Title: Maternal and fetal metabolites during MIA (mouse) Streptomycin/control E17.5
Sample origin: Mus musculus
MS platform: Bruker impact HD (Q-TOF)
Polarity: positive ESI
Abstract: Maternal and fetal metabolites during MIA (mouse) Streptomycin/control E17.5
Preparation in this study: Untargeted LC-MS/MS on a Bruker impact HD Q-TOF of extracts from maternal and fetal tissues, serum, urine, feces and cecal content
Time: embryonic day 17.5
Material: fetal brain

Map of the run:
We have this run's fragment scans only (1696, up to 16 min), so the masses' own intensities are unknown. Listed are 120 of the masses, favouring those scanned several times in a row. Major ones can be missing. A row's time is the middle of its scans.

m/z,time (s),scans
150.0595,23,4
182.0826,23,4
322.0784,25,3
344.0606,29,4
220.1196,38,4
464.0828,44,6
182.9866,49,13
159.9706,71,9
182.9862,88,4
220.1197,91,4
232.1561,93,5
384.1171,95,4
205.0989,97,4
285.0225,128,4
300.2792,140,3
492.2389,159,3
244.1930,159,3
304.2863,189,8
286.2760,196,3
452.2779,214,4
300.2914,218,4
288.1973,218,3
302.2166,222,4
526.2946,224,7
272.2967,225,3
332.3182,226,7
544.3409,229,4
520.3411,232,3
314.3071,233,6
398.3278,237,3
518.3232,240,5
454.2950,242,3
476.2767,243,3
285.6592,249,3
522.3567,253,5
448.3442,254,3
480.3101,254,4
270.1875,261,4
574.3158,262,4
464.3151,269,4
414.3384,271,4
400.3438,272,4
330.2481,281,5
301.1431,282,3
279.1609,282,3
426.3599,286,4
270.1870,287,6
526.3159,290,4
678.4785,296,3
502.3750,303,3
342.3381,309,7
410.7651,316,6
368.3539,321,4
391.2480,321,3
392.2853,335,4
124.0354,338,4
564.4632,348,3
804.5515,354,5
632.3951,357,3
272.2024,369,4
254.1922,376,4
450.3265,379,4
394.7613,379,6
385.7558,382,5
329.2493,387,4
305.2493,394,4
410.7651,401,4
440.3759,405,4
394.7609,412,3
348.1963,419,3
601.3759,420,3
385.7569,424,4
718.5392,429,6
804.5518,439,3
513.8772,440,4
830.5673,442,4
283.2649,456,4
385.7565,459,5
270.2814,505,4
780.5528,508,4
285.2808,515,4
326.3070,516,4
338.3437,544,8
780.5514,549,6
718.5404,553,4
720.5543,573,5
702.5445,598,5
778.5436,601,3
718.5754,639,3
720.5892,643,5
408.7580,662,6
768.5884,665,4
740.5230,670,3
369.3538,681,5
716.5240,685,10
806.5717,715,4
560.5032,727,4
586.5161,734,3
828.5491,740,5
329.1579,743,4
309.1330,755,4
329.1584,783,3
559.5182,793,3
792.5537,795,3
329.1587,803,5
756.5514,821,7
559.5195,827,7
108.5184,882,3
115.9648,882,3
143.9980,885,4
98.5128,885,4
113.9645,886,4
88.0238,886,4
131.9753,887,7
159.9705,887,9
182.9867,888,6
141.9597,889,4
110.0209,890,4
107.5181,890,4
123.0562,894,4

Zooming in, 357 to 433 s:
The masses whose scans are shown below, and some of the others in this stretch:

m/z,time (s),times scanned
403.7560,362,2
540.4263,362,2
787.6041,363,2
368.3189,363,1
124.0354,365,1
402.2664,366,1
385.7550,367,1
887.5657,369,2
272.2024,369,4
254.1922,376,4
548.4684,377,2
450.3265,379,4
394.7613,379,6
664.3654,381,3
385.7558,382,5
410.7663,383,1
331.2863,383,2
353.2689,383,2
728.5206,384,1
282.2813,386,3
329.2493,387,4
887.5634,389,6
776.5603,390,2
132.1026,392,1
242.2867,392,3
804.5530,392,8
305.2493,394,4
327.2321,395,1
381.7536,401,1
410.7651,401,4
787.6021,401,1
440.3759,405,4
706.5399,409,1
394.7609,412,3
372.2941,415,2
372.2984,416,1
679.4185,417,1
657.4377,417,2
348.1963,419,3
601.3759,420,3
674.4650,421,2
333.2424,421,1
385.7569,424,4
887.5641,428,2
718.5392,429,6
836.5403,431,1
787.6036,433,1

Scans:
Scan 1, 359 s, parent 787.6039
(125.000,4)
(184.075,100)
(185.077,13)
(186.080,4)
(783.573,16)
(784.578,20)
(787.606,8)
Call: Ion formula probably C44H85NO8P+. The selected precursor is its M+1 isotope peak. (p = 0.86)

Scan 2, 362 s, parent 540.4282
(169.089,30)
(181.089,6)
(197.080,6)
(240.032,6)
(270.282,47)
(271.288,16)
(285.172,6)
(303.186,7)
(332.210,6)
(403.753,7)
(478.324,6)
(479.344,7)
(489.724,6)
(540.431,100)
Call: Candidate ion formulas, none certain: C31H58NO6+ 0.34.

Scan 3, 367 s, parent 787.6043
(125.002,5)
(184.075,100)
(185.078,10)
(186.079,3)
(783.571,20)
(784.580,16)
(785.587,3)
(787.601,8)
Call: Ion formula probably C44H85NO8P+. The selected precursor is its M+1 isotope peak. (p = 0.81)

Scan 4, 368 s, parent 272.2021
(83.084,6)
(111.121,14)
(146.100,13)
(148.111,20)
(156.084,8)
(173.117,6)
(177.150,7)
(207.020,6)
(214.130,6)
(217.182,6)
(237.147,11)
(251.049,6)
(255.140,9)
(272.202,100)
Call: Ion formula probably C18H26NO+. A better scan would help confirm this.

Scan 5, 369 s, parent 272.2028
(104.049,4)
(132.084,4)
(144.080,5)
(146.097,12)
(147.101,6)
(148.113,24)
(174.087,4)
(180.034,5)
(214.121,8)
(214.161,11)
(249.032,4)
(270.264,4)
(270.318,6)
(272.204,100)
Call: Ion formula probably C18H26NO+. A better scan would help confirm this.

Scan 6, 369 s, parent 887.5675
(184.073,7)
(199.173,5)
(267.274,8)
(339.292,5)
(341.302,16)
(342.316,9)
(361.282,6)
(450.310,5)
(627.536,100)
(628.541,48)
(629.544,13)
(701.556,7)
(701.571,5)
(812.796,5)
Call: Probably PI 38:4, C47H83O13P, as [M+H]+. (p = 0.74).
Peak assignments: 199.173 = C12H23O2+ | 339.292 = C21H39O3+

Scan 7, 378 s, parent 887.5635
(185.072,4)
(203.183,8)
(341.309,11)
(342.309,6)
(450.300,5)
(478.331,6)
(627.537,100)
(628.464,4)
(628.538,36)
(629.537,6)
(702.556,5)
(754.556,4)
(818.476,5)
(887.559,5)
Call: Likely formula C47H83O13P ([M+H]+, ion C47H84O13P+). (p = 0.89).
Peak assignments: 341.309 = C21H41O3+

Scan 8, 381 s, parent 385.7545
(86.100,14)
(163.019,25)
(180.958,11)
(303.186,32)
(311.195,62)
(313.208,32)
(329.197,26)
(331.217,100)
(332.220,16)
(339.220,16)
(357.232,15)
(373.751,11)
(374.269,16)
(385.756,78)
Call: Unknown.

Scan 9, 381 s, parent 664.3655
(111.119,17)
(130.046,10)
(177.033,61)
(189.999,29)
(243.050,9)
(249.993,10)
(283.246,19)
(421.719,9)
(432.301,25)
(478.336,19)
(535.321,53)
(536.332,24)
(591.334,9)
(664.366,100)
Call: Losses from the precursor: C5H7NO3 to 535.321. Fragments with one fitting formula: 111.119 C8H15+.

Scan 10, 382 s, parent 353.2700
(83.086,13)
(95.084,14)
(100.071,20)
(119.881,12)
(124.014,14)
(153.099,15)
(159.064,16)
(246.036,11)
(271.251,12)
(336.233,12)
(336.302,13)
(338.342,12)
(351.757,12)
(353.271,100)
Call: Ion formula probably C19H38NaO4+. Another ion of the same compound would help confirm this.

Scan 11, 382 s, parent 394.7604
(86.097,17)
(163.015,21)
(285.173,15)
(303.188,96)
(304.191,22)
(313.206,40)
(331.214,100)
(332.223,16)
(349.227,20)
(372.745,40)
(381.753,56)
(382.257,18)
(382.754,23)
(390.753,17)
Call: Fragments with one fitting formula: 86.097 C5H12N+. Possible markers: 86.097 (leucine or isoleucine immonium).

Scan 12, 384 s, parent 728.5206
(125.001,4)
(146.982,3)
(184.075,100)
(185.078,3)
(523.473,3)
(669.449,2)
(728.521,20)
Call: Lipid PC 32:3 (C40H74NO8P, [M+H]+); chains and positions are not fixed. (p = 0.97)

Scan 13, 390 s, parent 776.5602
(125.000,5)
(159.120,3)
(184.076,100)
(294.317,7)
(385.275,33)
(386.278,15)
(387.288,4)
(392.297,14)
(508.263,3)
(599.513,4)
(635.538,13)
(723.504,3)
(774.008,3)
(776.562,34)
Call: The ion is C45H79NO7P+. (p = 1.00).
Peak assignments: 125.000 = C2H6O4P+ | 294.317 = C20H40N+ | 599.513 = C39H67O4+ | 776.562 = C45H79NO7P+ precursor

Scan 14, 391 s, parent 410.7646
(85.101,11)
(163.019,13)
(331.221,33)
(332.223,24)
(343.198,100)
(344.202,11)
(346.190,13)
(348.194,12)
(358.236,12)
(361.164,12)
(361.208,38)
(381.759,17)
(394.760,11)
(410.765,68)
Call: Fragments with one fitting formula: 85.101 C6H13+.

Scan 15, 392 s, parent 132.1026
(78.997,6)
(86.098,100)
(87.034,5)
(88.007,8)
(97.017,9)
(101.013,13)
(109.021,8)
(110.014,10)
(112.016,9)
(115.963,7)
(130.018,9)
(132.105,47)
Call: Likely formula C6H13NO2 ([M+H]+, ion C6H14NO2+). (p = 0.98).
Chance of each structure for C6H13NO2 [M+H]+: Isoleucine, CCC(C)C(N)C(=O)O, p=0.15 | Leucine, CC(C)CC(N)C(=O)O, p=0.05 | something else, p=0.80
Peak assignments: 86.098 = C5H12N+ (CH2O2 lost)

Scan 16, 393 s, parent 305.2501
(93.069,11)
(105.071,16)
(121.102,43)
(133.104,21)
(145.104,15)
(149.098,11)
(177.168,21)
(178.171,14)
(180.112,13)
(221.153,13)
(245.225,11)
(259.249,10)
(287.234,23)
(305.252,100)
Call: Ion formula probably C20H33O2+. (p = 0.84).
Peak assignments: 93.069 = C7H9+ | 105.071 = C8H9+ | 121.102 = C9H13+ | 133.104 = C10H13+ | 145.104 = C11H13+ | 149.098 = C10H13O+ | 221.153 = C14H21O2+ (C6H12 lost) | 245.225 = C18H29+ (C2H4O2 lost) | 305.252 = C20H33O2+ precursor

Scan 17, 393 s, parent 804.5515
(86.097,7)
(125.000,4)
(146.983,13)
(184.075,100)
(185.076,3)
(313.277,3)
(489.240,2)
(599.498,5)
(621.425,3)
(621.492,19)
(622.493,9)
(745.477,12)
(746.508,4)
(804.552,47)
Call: The ion is C44H80NNaO8P+. (p = 0.98).
Peak assignments: 86.097 = C5H12N+ | 146.983 = C2H5NaO4P+ | 745.477 = C41H71NaO8P+ (C3H9N lost)

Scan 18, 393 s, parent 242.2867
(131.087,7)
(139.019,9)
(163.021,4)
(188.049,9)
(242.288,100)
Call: Ion formula probably C16H36N+. A better scan would help confirm this.

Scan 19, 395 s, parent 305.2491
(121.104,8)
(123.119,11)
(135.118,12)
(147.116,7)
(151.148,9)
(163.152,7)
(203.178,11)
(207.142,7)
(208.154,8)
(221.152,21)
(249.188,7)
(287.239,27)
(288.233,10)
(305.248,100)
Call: The ion is C20H33O2+.

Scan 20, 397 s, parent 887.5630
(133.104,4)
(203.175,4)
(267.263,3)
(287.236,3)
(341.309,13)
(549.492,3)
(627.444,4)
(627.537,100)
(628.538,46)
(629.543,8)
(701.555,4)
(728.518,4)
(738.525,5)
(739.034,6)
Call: Likely formula C47H83O13P ([M+H]+, ion C47H84O13P+). (p = 0.94).
Peak assignments: 133.104 = C10H13+ | 341.309 = C21H41O3+

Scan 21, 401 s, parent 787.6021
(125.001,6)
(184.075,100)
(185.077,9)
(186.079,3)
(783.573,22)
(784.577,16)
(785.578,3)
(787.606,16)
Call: Ion formula probably C44H85NO8P+. The selected precursor is its M+1 isotope peak. (p = 0.68)

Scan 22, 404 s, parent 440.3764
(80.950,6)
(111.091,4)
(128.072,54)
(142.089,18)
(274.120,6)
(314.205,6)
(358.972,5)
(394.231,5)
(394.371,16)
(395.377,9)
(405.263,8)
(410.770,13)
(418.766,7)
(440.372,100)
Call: Ion formula probably C26H50NO4+. A better scan would help confirm this. (p = 0.81).
Peak assignments: 128.072 = C6H10NO2+ | 142.089 = C7H12NO2+ | 394.371 = C25H48NO2+ (CH2O2 lost) | 440.372 = C26H50NO4+ precursor

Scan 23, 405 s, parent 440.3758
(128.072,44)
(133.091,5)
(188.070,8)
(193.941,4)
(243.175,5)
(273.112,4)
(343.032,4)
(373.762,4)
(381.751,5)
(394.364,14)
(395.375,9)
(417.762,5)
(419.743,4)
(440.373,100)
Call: Ion formula probably C26H50NO4+. A better scan would help confirm this. (p = 0.81).
Peak assignments: 128.072 = C6H10NO2+ | 440.373 = C26H50NO4+ precursor

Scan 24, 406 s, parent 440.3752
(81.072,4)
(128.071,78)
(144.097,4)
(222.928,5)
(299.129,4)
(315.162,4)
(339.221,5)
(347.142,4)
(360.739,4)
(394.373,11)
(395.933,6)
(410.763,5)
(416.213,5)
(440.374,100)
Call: Ion formula probably C26H50NO4+. (p = 0.78).
Peak assignments: 81.072 = C6H9+ | 128.071 = C6H10NO2+ | 394.373 = C25H48NO2+ (CH2O2 lost) | 440.374 = C26H50NO4+ precursor

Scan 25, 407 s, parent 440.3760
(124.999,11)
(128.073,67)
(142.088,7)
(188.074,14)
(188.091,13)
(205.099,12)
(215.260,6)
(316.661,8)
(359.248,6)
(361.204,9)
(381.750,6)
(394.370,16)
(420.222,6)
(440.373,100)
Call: Ion formula probably C26H50NO4+. A better scan would help confirm this. (p = 0.81).
Peak assignments: 128.073 = C6H10NO2+ | 142.088 = C7H12NO2+ | 188.091 = C8H14NO4+ | 394.370 = C25H48NO2+ (CH2O2 lost) | 440.373 = C26H50NO4+ precursor

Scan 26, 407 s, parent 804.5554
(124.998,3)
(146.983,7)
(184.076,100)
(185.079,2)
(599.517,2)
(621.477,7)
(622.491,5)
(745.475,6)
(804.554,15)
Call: Probably PC 38:7, C46H78NO8P, as [M+H]+. A better scan would help confirm this. (p = 0.88)

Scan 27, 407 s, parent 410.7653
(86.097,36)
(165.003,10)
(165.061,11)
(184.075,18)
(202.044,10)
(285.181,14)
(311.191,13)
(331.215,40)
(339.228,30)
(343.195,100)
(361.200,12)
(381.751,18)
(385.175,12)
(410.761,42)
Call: Fragments with one fitting formula: 86.097 C5H12N+.

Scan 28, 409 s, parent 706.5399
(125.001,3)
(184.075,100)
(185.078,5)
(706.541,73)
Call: Likely formula C38H76NO8P ([M+H]+, ion C38H77NO8P+). (p = 0.97)

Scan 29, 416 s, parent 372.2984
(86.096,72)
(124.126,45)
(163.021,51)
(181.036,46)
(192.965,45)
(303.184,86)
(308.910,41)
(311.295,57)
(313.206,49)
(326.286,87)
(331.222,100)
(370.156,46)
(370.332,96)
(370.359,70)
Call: Fragments with one fitting formula: 86.096 C5H12N+. Possible markers: 86.096 (leucine or isoleucine immonium).

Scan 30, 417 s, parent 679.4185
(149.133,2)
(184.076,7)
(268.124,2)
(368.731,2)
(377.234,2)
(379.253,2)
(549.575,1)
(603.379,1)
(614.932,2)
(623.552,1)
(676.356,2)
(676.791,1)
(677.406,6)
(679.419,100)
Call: Candidate ion formulas, none certain: C41H59O8+ 0.12.

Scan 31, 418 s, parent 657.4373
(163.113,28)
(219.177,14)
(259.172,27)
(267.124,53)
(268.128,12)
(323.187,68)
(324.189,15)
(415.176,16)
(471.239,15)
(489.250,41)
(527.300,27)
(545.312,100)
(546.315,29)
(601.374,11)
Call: Tentatively CC(C)(C)c1cc(CCC(=O)OCC(CO)(CO)COC(=O)CCc2cc(C(C)(C)C)c(O)c(C(C)(C)C)c2)cc(C(C)(C)C)c1O or a related isomer (C39H60O8, [M+H]+). (p = 0.52).
Chance of each structure for C39H60O8 [M+H]+: CC(C)(C)c1cc(CCC(=O)OCC(CO)(CO)COC(=O)CCc2cc(C(C)(C)C)c(O)c(C(C)(C)C)c2)cc(C(C)(C)C)c1O, p=0.36 | CC(C)(C)c1cc(CCC(=O)OCC(C)(COC(=O)CCc2cc(C(C)(C)C)c(O)c(C(C)(C)C)c2)C(O)O)cc(C(C)(C)C)c1O, p=0.04 | something else, p=0.60
Peak assignments: 163.113 = C11H15O+ | 219.177 = C15H23O+ | 259.172 = C17H23O2+ | 267.124 = C14H19O5+ | 323.187 = C18H27O5+ | 415.176 = C23H27O7+ | 471.239 = C27H35O7+ | 489.250 = C27H37O8+ | 527.300 = C31H43O7+ | 545.312 = C31H45O8+ | 601.374 = C35H53O8+ (C4H8 lost)

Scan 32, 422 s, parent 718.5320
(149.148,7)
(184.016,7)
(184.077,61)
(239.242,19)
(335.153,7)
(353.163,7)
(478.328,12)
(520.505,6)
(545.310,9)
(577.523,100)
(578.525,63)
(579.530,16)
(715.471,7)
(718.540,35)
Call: Ion formula probably C39H77NO8P+. (p = 0.58).
Peak assignments: 184.016 = C7H7NO3P+ | 478.328 = C24H49NO6P+ | 577.523 = C37H69O4+ | 718.540 = C39H77NO8P+ precursor

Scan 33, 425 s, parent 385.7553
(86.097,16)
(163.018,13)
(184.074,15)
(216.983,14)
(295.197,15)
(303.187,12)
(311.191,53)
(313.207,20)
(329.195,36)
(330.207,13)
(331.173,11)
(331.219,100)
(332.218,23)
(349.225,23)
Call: Fragments with one fitting formula: 86.097 C5H12N+.

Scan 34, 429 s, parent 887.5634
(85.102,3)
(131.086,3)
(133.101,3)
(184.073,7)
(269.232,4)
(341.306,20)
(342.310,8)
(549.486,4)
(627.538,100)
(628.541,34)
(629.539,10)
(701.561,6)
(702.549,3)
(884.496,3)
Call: Likely formula C47H83O13P ([M+H]+, ion C47H84O13P+). (p = 0.95).
Peak assignments: 341.306 = C21H41O3+

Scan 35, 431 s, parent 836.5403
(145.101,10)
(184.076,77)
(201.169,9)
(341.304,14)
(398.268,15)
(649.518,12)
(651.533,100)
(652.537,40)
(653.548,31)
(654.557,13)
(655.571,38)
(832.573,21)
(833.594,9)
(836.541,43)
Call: phosphatidylserine; PS 40:6; C46H78NO10P; [M+H]+. Sum composition; the individual chains are not resolved.
Peak assignments: 145.101 = C11H13+ | 341.304 = C21H41O3+ | 655.571 = C43H75O4+ | 836.541 = C46H79NO10P+ precursor

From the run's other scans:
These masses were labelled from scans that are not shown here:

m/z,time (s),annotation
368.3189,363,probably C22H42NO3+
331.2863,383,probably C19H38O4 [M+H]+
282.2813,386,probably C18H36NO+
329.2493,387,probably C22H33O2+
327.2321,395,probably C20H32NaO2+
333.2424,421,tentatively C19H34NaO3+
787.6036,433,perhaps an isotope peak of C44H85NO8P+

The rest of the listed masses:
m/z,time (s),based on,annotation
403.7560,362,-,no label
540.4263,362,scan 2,no label
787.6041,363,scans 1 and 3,perhaps an isotope peak of C44H85NO8P+
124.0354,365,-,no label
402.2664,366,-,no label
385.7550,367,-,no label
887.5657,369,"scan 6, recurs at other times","likely PI 38:4, C47H83O13P [M+H]+ (perhaps background, or a peak's tail)"
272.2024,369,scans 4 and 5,tentatively C18H26NO+
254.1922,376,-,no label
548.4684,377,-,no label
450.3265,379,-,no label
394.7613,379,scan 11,no label
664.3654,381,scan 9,no label
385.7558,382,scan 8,no label
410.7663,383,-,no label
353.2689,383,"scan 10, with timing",probably [M+Na]+ of the molecule that gives 331.2863 (C19H38O4)
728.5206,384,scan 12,"PC 32:3, C40H74NO8P [M+H]+"
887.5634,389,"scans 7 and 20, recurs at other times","probably C47H83O13P [M+H]+ (perhaps background, or a peak's tail)"
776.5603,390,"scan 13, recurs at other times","C45H79NO7P+ (perhaps background, or a peak's tail)"
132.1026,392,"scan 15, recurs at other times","probably C6H13NO2 [M+H]+ (perhaps background, or a peak's tail)"
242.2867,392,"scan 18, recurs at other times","tentatively C16H36N+ (perhaps background, or a peak's tail)"
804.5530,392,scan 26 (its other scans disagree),"likely PC 38:7, C46H78NO8P [M+H]+"
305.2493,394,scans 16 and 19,tentatively C20H33O2+
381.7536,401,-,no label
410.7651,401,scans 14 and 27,no label
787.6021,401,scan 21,perhaps an isotope peak of C44H85NO8P+
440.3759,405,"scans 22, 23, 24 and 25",tentatively C26H50NO4+
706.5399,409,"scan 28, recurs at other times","probably C38H76NO8P [M+H]+ (perhaps background, or a peak's tail)"
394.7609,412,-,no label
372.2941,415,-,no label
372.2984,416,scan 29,no label
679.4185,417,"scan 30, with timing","probably [M+Na]+ of the molecule that gives 657.4377 (C39H60O8), usually a lab contaminant"
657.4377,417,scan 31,"tentatively CC(C)(C)c1cc(CCC(=O)OCC(CO)(CO)COC(=O)CCc2cc(C(C)(C)C)c(O)c(C(C)(C)C)c2)cc(C(C)(C)C)c1O or an isomer, C39H60O8 [M+H]+, usually a lab contaminant"
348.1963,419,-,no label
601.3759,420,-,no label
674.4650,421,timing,"probably [M+NH4]+ of the molecule that gives 657.4377 (C39H60O8), usually a lab contaminant"
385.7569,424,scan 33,no label
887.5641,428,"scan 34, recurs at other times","probably C47H83O13P [M+H]+ (perhaps background, or a peak's tail)"
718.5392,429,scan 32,tentatively C39H77NO8P+
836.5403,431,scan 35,"PS 40:6, C46H78NO10P [M+H]+"

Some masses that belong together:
- At 383 s, 2 masses probably come from one molecule, C19H38O4: 331.2863 [M+H]+ and 353.2689 [M+Na]+.
- At 417 s, 3 masses probably come from one molecule, tentatively CC(C)(C)c1cc(CCC(=O)OCC(CO)(CO)COC(=O)CCc2cc(C(C)(C)C)c(O)c(C(C)(C)C)c2)cc(C(C)(C)C)c1O or an isomer (C39H60O8), usually a lab contaminant: 657.4377 [M+H]+, 679.4185 [M+Na]+ and 674.4650 [M+NH4]+.